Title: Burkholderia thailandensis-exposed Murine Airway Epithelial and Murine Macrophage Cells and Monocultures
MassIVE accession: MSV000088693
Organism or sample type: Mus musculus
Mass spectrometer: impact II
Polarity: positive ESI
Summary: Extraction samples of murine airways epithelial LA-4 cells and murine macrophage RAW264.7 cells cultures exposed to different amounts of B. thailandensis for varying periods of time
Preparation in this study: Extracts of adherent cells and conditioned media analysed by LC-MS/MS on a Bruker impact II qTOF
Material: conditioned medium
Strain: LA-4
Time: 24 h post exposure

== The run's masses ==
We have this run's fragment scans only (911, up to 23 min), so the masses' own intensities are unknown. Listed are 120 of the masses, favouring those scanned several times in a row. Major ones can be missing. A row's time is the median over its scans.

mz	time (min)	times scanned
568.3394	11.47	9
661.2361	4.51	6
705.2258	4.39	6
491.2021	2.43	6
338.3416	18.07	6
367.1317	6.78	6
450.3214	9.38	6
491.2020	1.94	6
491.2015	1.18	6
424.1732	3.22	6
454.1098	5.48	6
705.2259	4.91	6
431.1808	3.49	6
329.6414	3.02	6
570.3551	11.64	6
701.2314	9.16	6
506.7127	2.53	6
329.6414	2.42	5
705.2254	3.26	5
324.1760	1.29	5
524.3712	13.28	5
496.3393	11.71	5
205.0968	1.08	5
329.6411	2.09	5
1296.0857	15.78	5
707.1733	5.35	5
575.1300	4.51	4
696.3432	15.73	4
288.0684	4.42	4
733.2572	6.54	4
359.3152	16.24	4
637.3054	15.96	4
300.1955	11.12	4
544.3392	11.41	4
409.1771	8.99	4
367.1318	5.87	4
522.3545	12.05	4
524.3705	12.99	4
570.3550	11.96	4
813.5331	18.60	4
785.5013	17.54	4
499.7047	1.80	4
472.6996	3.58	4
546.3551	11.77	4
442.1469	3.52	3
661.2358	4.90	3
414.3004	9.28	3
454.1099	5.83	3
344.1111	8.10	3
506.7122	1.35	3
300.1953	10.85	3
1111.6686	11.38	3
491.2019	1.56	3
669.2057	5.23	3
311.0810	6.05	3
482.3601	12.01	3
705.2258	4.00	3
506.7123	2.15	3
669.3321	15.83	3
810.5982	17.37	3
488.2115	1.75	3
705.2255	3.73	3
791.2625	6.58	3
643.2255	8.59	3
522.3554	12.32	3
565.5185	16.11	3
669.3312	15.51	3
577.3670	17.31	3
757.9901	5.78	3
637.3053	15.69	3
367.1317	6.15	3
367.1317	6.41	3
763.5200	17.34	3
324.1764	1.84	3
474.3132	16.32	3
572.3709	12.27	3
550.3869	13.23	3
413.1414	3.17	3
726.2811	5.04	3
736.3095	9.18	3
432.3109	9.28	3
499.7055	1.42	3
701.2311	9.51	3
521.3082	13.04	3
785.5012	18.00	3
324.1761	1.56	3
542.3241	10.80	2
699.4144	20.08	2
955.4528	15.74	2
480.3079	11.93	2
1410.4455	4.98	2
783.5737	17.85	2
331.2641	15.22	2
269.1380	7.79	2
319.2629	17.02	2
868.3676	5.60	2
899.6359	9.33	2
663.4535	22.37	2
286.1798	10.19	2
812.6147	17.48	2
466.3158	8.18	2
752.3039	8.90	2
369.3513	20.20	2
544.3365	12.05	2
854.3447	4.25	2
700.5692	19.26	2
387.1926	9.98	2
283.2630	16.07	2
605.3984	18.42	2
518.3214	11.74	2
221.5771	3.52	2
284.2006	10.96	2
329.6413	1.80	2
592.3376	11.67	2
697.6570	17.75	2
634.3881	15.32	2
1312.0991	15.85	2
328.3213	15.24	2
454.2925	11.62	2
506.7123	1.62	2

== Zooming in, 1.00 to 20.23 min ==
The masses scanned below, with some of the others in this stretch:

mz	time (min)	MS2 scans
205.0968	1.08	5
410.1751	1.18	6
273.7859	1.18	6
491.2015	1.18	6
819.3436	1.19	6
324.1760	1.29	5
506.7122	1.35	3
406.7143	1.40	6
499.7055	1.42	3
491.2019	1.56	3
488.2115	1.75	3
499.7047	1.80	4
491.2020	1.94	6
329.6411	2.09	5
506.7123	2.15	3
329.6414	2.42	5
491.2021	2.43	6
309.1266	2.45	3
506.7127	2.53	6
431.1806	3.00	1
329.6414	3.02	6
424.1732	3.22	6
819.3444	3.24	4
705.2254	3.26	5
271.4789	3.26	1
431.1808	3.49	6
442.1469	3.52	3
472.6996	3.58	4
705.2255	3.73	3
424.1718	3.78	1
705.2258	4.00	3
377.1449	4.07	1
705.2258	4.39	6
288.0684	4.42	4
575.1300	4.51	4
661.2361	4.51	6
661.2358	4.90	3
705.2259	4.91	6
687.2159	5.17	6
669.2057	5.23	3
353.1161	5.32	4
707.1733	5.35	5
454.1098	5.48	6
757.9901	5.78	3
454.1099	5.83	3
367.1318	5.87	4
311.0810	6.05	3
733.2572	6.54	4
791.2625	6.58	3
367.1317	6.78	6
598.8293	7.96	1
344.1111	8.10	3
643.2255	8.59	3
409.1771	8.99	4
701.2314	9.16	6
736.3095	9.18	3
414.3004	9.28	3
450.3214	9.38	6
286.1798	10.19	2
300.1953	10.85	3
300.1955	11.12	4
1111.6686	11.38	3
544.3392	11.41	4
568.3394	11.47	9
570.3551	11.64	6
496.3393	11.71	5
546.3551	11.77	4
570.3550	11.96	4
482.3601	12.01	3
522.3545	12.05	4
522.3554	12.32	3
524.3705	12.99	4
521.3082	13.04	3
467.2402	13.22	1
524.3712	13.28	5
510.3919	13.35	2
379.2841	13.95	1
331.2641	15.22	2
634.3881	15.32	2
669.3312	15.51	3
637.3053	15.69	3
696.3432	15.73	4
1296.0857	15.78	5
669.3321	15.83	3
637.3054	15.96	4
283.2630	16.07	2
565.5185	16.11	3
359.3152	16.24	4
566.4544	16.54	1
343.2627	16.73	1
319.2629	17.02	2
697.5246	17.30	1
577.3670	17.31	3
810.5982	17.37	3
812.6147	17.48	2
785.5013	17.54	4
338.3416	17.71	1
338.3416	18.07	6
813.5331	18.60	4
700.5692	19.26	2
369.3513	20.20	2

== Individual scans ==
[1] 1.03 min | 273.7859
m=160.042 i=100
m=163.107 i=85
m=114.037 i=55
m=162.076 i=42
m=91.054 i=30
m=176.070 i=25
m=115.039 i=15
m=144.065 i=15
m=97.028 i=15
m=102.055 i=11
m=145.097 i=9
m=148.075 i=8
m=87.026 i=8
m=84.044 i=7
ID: Unassigned.

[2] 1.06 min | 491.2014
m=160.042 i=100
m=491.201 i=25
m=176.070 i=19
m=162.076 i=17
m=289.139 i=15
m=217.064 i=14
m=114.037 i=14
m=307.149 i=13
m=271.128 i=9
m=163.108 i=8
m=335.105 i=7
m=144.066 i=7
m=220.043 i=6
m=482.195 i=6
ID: Low-mass fragments fit 163.108 C6H15N2O3+, 162.076 C6H12NO4+, 144.066 C6H10NO3+.

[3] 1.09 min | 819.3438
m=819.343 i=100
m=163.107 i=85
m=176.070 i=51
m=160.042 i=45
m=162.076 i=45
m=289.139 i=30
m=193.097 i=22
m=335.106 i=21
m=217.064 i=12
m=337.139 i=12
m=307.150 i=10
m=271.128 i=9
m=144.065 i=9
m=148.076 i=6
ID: Low-mass fragments fit 163.107 C6H15N2O3+, 144.065 C6H10NO3+.

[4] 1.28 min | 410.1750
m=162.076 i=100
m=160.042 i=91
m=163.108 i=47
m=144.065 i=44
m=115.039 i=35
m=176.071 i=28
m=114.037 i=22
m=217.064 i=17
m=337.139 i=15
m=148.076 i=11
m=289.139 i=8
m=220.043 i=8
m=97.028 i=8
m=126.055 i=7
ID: Probably not a sample metabolite as such: magnesium adduct ion, MgC17H31O8Na+.

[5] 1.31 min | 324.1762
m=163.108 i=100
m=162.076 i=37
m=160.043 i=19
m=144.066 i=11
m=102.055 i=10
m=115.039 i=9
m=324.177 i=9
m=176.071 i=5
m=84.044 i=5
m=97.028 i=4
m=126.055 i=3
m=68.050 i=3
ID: C12H26N3O7+; most likely C12H25N3O7 as [M+H]+. No structure assigned. Likely class: Organooxygen compounds.
Peak formulas, by exact mass:
- 84.044 C4H6NO+
- 97.028 C5H5O2+
- 102.055 C4H8NO2+
- 115.039 C5H7O3+
- 144.066 C6H10NO3+ (C6H16N2O4 lost)
- 162.076 C6H12NO4+ (C6H14N2O3 lost)
- 163.108 C6H15N2O3+ (C6H11NO4 lost)
- 176.071 C10H10NO2+
- 324.177 C12H26N3O7+ (precursor)
Candidates for C12H25N3O7 [M+H]+, with the chance of each:
- 4-O-(6-Amino-6-deoxy-glucopyranosyl)-2-deoxy-streptamine, NCC1OC(OC2C(N)CC(N)C(O)C2O)C(O)C(O)C1O (0.27)
- Paromamine, NC1CC(N)C(OC2OC(CO)C(O)C(O)C2N)C(O)C1O (0.21)
- Tobramycin, fragment AB or degraded, NC1CC(N)C(OC2OC(CO)C(O)C(N)C2O)C(O)C1O (0.10)
- other (0.42)

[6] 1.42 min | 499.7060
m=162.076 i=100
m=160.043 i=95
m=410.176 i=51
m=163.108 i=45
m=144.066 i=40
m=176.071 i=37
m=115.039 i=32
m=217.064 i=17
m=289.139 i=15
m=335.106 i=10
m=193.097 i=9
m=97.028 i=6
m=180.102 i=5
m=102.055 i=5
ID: Low-mass fragments fit 163.108 C6H15N2O3+, 162.076 C6H12NO4+, 144.066 C6H10NO3+, 115.039 C5H7O3+, 97.028 C5H5O2+.

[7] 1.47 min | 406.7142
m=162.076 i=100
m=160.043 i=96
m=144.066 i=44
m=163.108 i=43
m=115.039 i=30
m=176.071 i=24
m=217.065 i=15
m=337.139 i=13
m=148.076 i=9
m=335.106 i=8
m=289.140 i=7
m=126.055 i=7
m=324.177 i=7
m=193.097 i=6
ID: Low-mass fragments fit 163.108 C6H15N2O3+, 162.076 C6H12NO4+, 144.066 C6H10NO3+, 126.055 C6H8NO2+, 115.039 C5H7O3+.

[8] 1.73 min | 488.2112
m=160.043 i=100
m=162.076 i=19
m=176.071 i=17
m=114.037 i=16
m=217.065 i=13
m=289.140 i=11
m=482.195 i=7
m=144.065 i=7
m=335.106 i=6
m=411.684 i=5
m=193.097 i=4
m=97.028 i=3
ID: Low-mass fragments fit 162.076 C6H12NO4+, 144.065 C6H10NO3+.

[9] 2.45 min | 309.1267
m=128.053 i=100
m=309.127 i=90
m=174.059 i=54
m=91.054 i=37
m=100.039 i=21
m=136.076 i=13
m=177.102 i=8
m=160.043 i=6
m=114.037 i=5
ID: [M+H]+ of C15H20N2O3S, probably benzylpenilloic acid, CC1(C)SC(CNC(=O)Cc2ccccc2)NC1C(=O)O. Likely class: Carboxylic acids and derivatives.
Peak formulas, by exact mass:
- 91.054 C7H7+ benzyl/tropylium
- 100.039 C4H6NO2+
- 114.037 C5H8NS+ (C10H13NO3 lost)
- 128.053 C6H10NS+ (C9H11NO3 lost)
- 136.076 C8H10NO+ (piece *NC(=O)Cc1ccccc1)
- 160.043 C6H10NO2S+ (piece *C1NC(C(=O)O)C(C)(C)S1)
- 174.059 C7H12NO2S+ (piece *CC1NC(C(=O)O)C(C)(C)S1)
- 177.102 C10H13N2O+ (C5H8O2S lost)
- 309.127 C15H21N2O3S+ (precursor)
Candidates for C15H20N2O3S [M+H]+, with the chance of each:
- benzylpenilloic acid, CC1(C)SC(CNC(=O)Cc2ccccc2)NC1C(=O)O (0.77)
- other (0.23)

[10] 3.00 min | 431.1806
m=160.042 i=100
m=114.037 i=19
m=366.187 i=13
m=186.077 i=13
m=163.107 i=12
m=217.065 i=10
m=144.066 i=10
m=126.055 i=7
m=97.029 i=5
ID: Low-mass fragments fit 163.107 C6H15N2O3+, 144.066 C6H10NO3+, 126.055 C6H8NO2+.

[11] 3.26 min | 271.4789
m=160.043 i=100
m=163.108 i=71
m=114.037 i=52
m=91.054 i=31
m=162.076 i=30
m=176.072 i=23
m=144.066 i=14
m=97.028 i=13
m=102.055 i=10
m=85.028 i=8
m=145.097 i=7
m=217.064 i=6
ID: No confident match or formula.

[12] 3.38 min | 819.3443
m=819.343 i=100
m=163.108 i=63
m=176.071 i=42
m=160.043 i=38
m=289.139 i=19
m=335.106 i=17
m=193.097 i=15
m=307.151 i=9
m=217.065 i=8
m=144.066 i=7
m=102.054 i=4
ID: Low-mass fragments fit 163.108 C6H15N2O3+, 144.066 C6H10NO3+.

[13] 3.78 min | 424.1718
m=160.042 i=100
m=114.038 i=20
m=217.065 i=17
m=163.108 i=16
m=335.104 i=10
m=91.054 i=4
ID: Low-mass fragments fit 163.108 C6H15N2O3+. Tentative formulas, best first: C20H30N3O3S2+, score 0.33.

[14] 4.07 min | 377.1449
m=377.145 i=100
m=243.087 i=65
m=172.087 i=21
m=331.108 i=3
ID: [M+H]+ of C17H20N4O6; best candidate, uncertain: Riboflavin, Cc1cc2nc3c(=O)[nH]c(=O)nc-3n(CC(O)C(O)C(O)CO)c2cc1C. Likely class: Pteridines and derivatives.
Peak formulas, by exact mass:
- 172.087 C10H10N3+
- 243.087 C12H11N4O2+ (C5H10O4 lost)
- 377.145 C17H21N4O6+ (precursor)
Candidates for C17H20N4O6 [M+H]+, with the chance of each:
- Riboflavin, Cc1cc2nc3c(=O)[nH]c(=O)nc-3n(CC(O)C(O)C(O)CO)c2cc1C (0.66)
- Cc1ccc2c(nc3c(=O)[nH]c(=O)nc-3n2CC(O)C(O)C(O)CO)c1C (0.10)
- Cc1ccc2nc3c(=O)[nH]c(=O)nc-3n(CC(O)C(O)C(O)CO)c2c1C (0.05)
- other (0.19)

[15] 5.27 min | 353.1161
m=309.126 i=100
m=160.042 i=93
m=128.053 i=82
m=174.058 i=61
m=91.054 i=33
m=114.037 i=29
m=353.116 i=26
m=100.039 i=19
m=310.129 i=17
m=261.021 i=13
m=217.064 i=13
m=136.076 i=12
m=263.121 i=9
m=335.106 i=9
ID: [M+H]+ of C16H20N2O5S; best candidate, uncertain: Benzylpenicilloic acid, CC1(C)SC(C(NC(=O)Cc2ccccc2)C(=O)O)NC1C(=O)O. Likely class: Carboxylic acids and derivatives.
Peak formulas, by exact mass:
- 91.054 C7H7+
- 100.039 C4H6NO2+
- 114.037 C5H8NS+
- 128.053 C6H10NS+
- 136.076 C8H10NO+
- 160.042 C6H10NO2S+ (C10H11NO3 lost)
- 174.058 C7H12NO2S+ (C9H9NO3 lost)
- 217.064 C8H13N2O3S+ (C8H8O2 lost)
- 261.021 C13H9O4S+
- 263.121 C14H19N2OS+ (C2H2O4 lost)
- 309.126 C15H21N2O3S+ (CO2 lost)
- 335.106 C16H19N2O4S+ (H2O lost)
- 353.116 C16H21N2O5S+ (precursor)
Candidates for C16H20N2O5S [M+H]+, with the chance of each:
- Benzylpenicilloic acid, CC1(C)SC(C(NC(=O)Cc2ccccc2)C(=O)O)NC1C(=O)O (0.70)
- CC1(C)C(C(=O)O)N2C(=O)C(NC(=O)Cc3ccccc3)C2[SH]1O (0.07)
- other (0.23)

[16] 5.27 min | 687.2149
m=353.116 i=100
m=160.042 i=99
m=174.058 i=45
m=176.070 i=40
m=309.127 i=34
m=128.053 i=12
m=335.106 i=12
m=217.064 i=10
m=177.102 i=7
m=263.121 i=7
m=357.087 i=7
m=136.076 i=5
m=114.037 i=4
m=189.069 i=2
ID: Tentatively CC1(C)SC(C(NC(=O)Cc2ccccc2)C(=O)N2C(C(NC(=O)Cc3ccccc3)C(=O)O)SC(C)(C)C2C(=O)O)NC1C(=O)O or a related isomer (C32H38N4O9S2, [M+H]+).
Peak formulas, by exact mass:
- 114.037 C5H8NS+
- 128.053 C6H10NS+
- 136.076 C8H10NO+
- 160.042 C6H10NO2S+
- 174.058 C7H12NO2S+
- 176.070 C10H10NO2+
- 177.102 C10H13N2O+
- 263.121 C14H19N2OS+
Candidates for C32H38N4O9S2 [M+H]+, with the chance of each:
- CC1(C)SC(C(NC(=O)Cc2ccccc2)C(=O)N2C(C(NC(=O)Cc3ccccc3)C(=O)O)SC(C)(C)C2C(=O)O)NC1C(=O)O (0.41)
- other (0.59)

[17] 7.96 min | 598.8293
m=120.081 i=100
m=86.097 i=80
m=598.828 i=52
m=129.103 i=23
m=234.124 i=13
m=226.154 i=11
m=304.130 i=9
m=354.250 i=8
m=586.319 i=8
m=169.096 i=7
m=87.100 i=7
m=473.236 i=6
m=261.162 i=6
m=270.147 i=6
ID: Low-mass fragments fit 129.103 C6H13N2O+, 120.081 C8H10N+, 86.097 C5H12N+.

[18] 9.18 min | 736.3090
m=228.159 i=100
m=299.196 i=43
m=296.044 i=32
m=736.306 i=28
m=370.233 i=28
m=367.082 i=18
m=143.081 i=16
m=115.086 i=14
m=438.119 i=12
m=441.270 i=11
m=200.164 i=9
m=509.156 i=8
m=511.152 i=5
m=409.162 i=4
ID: Low-mass fragments fit 143.081 C6H11N2O2+, 115.086 C5H11N2O+.

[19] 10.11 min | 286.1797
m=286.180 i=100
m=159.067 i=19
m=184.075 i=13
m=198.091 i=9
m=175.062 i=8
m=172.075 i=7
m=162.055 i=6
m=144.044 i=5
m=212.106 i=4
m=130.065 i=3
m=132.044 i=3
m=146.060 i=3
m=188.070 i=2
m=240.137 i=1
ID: Low-mass fragments fit 144.044 C9H6NO+, 130.065 C9H8N+.

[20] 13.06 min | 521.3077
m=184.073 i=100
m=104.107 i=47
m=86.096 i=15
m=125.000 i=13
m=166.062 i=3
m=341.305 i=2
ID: Low-mass fragments fit 104.107 C5H14NO+, 86.096 C5H12N+.

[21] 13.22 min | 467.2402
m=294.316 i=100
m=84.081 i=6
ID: Ion formula probably C26H36NaO6+. This ion alone may not settle the call.

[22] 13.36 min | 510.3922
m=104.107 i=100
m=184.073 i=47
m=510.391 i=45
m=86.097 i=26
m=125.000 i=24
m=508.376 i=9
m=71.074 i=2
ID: Probably LPC O-18:0, C26H56NO6P, as [M+H]+.
Peak formulas, by exact mass:
- 86.097 C5H12N+
- 104.107 C5H14NO+
- 125.000 C2H6O4P+
- 184.073 C5H15NO4P+
- 510.391 C26H57NO6P+ (precursor)

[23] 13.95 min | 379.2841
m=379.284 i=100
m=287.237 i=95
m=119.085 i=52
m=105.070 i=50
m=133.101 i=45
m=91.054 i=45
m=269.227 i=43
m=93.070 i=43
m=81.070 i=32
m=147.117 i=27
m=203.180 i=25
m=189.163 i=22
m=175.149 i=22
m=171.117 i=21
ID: Tentatively the lipid MG 20:4 (C23H38O4, [M+H]+).
Peak formulas, by exact mass:
- 81.070 C6H9+
- 91.054 C7H7+
- 93.070 C7H9+
- 105.070 C8H9+
- 119.085 C9H11+
- 133.101 C10H13+
- 147.117 C11H15+
- 171.117 C13H15+
- 175.149 C13H19+
- 189.163 C14H21+ (C9H18O4 lost)
- 203.180 C15H23+ (C8H16O4 lost)
- 269.227 C20H29+
- 287.237 C20H31O+ (C3H8O3 lost)
- 379.284 C23H39O4+ (precursor)

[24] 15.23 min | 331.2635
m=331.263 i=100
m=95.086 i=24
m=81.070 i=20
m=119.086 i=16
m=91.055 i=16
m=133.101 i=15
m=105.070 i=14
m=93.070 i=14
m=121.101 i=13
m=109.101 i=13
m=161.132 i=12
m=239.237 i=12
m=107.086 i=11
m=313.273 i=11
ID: Composition C22H35O2+; not identified further. Likely class: Fatty Acyls.
Peak formulas, by exact mass:
- 81.070 C6H9+
- 91.055 C7H7+
- 93.070 C7H9+
- 95.086 C7H11+
- 105.070 C8H9+
- 107.086 C8H11+
- 109.101 C8H13+
- 119.086 C9H11+
- 121.101 C9H13+
- 133.101 C10H13+ (C12H22O2 lost)
- 161.132 C12H17+ (C10H18O2 lost)
- 239.237 C16H31O+ (C6H4O lost)
- 331.263 C22H35O2+ (precursor)

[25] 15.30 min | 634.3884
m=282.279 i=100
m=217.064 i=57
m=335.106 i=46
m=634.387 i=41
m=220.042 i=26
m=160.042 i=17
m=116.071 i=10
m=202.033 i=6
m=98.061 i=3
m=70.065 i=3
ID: Low-mass fragments fit 116.071 C5H10NO2+. Tentative formulas, best first: C34H56N3O6S+, score 0.33.

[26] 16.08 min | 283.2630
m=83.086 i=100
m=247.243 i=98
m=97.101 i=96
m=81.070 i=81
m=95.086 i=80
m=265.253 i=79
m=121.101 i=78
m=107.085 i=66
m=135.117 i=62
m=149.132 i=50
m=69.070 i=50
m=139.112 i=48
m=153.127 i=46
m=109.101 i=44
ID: Composition C18H35O2+; not identified further.
Peak formulas, by exact mass:
- 69.070 C5H9+
- 81.070 C6H9+
- 83.086 C6H11+
- 95.086 C7H11+ (C11H24O2 lost)
- 97.101 C7H13+ (C11H22O2 lost)
- 107.085 C8H11+
- 109.101 C8H13+ (C10H22O2 lost)
- 121.101 C9H13+
- 135.117 C10H15+
- 139.112 C9H15O+ (C9H20O lost)
- 149.132 C11H17+
- 153.127 C10H17O+ (C8H18O lost)
- 247.243 C18H31+ (2 H2O lost)
- 265.253 C18H33O+ (H2O lost)

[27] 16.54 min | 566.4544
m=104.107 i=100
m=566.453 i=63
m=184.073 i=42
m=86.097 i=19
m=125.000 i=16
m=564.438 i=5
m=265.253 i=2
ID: C30H65NO6P+; most likely C30H64NO6P as [M+H]+. No structure assigned. Likely class: Glycerophospholipids.
Peak formulas, by exact mass:
- 86.097 C5H12N+
- 104.107 C5H14NO+
- 125.000 C2H6O4P+
- 184.073 C5H15NO4P+
- 566.453 C30H65NO6P+ (precursor)

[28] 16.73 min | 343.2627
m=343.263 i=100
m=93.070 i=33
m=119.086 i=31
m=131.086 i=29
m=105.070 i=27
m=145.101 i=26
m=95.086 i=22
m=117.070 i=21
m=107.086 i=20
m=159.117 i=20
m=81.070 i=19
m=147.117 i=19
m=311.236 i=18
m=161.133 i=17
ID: Composition C23H35O2+; not identified further. Likely class: Fatty Acyls.
Peak formulas, by exact mass:
- 81.070 C6H9+
- 93.070 C7H9+
- 95.086 C7H11+
- 105.070 C8H9+
- 107.086 C8H11+
- 117.070 C9H9+
- 119.086 C9H11+
- 131.086 C10H11+
- 145.101 C11H13+ (C12H22O2 lost)
- 147.117 C11H15+ (C12H20O2 lost)
- 159.117 C12H15+ (C11H20O2 lost)
- 161.133 C12H17+ (C11H18O2 lost)
- 311.236 C22H31O+ (CH4O lost)
- 343.263 C23H35O2+ (precursor)

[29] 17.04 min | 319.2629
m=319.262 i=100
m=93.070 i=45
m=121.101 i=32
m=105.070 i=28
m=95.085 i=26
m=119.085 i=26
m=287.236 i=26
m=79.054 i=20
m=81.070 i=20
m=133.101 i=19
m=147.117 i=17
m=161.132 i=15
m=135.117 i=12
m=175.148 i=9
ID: Composition C21H35O2+; not identified further.
Peak formulas, by exact mass:
- 79.054 C6H7+
- 81.070 C6H9+
- 93.070 C7H9+
- 95.085 C7H11+
- 105.070 C8H9+
- 119.085 C9H11+
- 121.101 C9H13+ (C12H22O2 lost)
- 133.101 C10H13+ (C11H22O2 lost)
- 135.117 C10H15+ (C11H20O2 lost)
- 147.117 C11H15+ (C10H20O2 lost)
- 161.132 C12H17+ (C9H18O2 lost)
- 175.148 C13H19+ (C8H16O2 lost)
- 287.236 C20H31O+ (CH4O lost)
- 319.262 C21H35O2+ (precursor)

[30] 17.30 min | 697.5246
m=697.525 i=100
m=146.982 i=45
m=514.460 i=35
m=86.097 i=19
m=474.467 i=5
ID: C37H75N2NaO6P+; most likely C37H75N2O6P as [M+Na]+. No structure assigned. Likely class: Sphingolipids.
Peak formulas, by exact mass:
- 86.097 C5H12N+
- 146.982 C2H5NaO4P+
- 474.467 C32H60NO+
- 514.460 C32H61NNaO2+ (C5H14NO4P lost)
- 697.525 C37H75N2NaO6P+ (precursor)

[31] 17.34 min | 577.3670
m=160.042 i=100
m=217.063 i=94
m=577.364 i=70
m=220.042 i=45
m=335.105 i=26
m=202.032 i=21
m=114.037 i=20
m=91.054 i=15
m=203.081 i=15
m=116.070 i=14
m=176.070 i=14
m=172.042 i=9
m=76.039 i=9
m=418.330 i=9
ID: C32H53N2O5S+; most likely C32H52N2O5S as [M+H]+. No structure assigned.
Peak formulas, by exact mass:
- 76.039 C2H6NO2+
- 91.054 C7H7+
- 114.037 C5H8NS+
- 116.070 C5H10NO2+
- 160.042 C6H10NO2S+
- 172.042 C7H10NO2S+
- 176.070 C10H10NO2+
- 202.032 C11H8NOS+
- 203.081 C11H11N2O2+
- 217.063 C8H13N2O3S+
- 220.042 C11H10NO2S+
- 418.330 C26H44NO3+ (C6H9NO2S lost)
- 577.364 C32H53N2O5S+ (precursor)
Candidates for C32H52N2O5S [M+H]+, with the chance of each:
- CCCCCCCCCCCCCCCCOC(=O)C(NC(=O)Cc1ccccc1)C1NC(C(=O)O)C(C)(C)S1 (in silico) (0.22)
- other (0.78)

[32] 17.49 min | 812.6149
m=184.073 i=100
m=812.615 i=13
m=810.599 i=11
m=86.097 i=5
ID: C46H87NO8P+; most likely C46H86NO8P as [M+H]+. No structure assigned. Likely class: Glycerophospholipids.
Peak formulas, by exact mass:
- 86.097 C5H12N+
- 184.073 C5H15NO4P+
- 812.615 C46H87NO8P+ (precursor)

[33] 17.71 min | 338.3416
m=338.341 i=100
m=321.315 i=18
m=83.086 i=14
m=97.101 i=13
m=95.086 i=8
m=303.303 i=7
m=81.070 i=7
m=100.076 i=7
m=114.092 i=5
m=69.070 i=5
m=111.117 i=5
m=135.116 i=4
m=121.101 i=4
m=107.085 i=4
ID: Level 3: C22H43NO | [M+H]+ | FA 22:1 amide or isomer. Compound class: fatty acid amide.
Peak formulas, by exact mass:
- 69.070 C5H9+
- 81.070 C6H9+
- 83.086 C6H11+
- 95.086 C7H11+
- 97.101 C7H13+
- 100.076 C5H10NO+
- 107.085 C8H11+
- 111.117 C8H15+
- 114.092 C6H12NO+
- 121.101 C9H13+
- 135.116 C10H15+
- 321.315 C22H41O+ (NH3 lost)
- 338.341 C22H44NO+ (precursor)

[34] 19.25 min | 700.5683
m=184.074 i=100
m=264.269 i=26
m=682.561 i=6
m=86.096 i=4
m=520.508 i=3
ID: Tentative formulas, best first: C38H79NNaO8+, score 0.14.

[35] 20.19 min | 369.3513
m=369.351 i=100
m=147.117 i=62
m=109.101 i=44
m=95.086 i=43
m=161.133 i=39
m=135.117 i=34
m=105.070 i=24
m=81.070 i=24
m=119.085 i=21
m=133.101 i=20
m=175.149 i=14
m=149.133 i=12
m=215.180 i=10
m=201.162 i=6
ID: Composition C27H45+; not identified further. Likely class: Steroids and steroid derivatives.
Peak formulas, by exact mass:
- 81.070 C6H9+
- 95.086 C7H11+
- 105.070 C8H9+
- 109.101 C8H13+
- 119.085 C9H11+
- 133.101 C10H13+
- 135.117 C10H15+
- 147.117 C11H15+
- 149.133 C11H17+
- 161.133 C12H17+
- 175.149 C13H19+ (C14H26 lost)
- 215.180 C16H23+ (C11H22 lost)
- 369.351 C27H45+ (precursor)

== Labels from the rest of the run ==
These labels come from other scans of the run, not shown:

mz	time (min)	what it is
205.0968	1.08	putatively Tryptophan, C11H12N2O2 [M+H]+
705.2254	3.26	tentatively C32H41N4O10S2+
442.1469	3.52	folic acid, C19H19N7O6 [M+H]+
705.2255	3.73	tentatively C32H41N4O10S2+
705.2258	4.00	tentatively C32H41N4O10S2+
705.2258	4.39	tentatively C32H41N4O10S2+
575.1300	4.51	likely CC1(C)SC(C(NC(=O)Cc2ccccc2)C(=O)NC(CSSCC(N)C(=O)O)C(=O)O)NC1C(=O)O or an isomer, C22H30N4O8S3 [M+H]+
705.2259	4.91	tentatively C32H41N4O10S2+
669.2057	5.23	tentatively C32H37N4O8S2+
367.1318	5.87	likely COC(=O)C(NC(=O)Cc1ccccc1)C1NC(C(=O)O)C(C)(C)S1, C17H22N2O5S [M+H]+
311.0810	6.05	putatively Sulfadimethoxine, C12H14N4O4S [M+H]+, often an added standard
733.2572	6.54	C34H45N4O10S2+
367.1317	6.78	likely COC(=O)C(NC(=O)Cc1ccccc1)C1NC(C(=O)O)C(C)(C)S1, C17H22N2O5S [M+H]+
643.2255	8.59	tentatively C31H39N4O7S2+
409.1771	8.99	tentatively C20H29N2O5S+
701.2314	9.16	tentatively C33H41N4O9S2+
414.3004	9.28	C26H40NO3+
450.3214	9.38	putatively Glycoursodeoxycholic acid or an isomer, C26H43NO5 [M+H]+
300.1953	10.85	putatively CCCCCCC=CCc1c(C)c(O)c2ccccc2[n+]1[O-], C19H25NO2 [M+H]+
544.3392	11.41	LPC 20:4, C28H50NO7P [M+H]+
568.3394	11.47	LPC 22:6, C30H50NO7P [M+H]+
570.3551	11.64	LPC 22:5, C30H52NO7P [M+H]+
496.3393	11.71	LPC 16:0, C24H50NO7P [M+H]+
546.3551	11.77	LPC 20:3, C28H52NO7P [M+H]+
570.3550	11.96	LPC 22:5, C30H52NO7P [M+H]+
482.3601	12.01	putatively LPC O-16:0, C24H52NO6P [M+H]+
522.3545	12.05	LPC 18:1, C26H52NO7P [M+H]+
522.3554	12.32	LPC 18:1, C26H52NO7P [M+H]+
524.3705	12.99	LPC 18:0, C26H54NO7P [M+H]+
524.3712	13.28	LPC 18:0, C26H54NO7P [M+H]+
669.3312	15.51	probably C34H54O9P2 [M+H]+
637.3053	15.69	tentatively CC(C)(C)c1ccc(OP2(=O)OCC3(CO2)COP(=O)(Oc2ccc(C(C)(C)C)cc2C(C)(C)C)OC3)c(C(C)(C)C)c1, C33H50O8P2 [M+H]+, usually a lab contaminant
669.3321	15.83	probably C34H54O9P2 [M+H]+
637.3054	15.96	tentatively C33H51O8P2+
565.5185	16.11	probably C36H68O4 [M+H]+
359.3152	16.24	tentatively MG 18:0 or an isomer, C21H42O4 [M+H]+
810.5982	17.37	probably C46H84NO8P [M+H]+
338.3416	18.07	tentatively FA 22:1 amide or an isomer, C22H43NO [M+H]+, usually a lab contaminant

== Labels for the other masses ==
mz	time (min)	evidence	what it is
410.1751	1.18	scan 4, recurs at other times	probably a magnesium adduct ion (perhaps background, or a peak's tail)
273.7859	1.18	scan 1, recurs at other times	not assigned (perhaps background, or a peak's tail)
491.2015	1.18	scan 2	not assigned
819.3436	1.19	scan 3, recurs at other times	not assigned (perhaps background, or a peak's tail)
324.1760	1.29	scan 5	probably C12H25N3O7 [M+H]+
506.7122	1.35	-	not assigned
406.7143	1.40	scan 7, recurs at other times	not assigned (perhaps background, or a peak's tail)
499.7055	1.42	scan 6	not assigned
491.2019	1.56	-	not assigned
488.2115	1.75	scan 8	not assigned
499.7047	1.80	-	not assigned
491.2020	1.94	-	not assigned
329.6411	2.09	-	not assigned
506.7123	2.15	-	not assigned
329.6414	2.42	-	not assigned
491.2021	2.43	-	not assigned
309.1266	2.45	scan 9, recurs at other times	likely benzylpenilloic acid, C15H20N2O3S [M+H]+ (perhaps background, or a peak's tail)
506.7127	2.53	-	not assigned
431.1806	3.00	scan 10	not assigned
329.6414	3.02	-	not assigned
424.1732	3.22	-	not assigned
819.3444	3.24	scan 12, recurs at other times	not assigned (perhaps background, or a peak's tail)
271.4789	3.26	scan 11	not assigned
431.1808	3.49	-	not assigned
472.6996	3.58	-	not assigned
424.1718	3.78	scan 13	not assigned
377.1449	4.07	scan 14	tentatively Riboflavin, C17H20N4O6 [M+H]+
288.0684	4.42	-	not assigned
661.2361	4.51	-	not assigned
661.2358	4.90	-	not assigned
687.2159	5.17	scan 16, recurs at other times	tentatively CC1(C)SC(C(NC(=O)Cc2ccccc2)C(=O)N2C(C(NC(=O)Cc3ccccc3)C(=O)O)SC(C)(C)C2C(=O)O)NC1C(=O)O or an isomer, C32H38N4O9S2 [M+H]+ (perhaps background, or a peak's tail)
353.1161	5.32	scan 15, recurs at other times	tentatively Benzylpenicilloic acid, C16H20N2O5S [M+H]+ (perhaps background, or a peak's tail)
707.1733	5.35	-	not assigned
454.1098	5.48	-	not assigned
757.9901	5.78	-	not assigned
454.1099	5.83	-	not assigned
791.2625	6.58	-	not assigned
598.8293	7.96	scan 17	not assigned
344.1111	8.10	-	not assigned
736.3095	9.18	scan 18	not assigned
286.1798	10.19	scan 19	not assigned
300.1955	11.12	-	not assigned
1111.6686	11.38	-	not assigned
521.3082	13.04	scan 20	not assigned
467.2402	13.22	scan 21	tentatively C26H36NaO6+
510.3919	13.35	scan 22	likely LPC O-18:0, C26H56NO6P [M+H]+
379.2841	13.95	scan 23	tentatively MG 20:4, C23H38O4 [M+H]+
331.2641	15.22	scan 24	C22H35O2+
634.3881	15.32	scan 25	not assigned
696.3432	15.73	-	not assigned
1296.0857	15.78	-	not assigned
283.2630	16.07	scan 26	C18H35O2+
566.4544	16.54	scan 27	probably C30H64NO6P [M+H]+
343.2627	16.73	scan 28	C23H35O2+
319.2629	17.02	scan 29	C21H35O2+
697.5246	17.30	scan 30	probably C37H75N2O6P [M+Na]+
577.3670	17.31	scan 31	probably C32H52N2O5S [M+H]+
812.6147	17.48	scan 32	probably C46H86NO8P [M+H]+
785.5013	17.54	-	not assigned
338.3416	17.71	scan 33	tentatively FA 22:1 amide or an isomer, C22H43NO [M+H]+, usually a lab contaminant
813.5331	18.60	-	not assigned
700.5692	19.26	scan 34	not assigned
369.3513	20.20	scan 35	C27H45+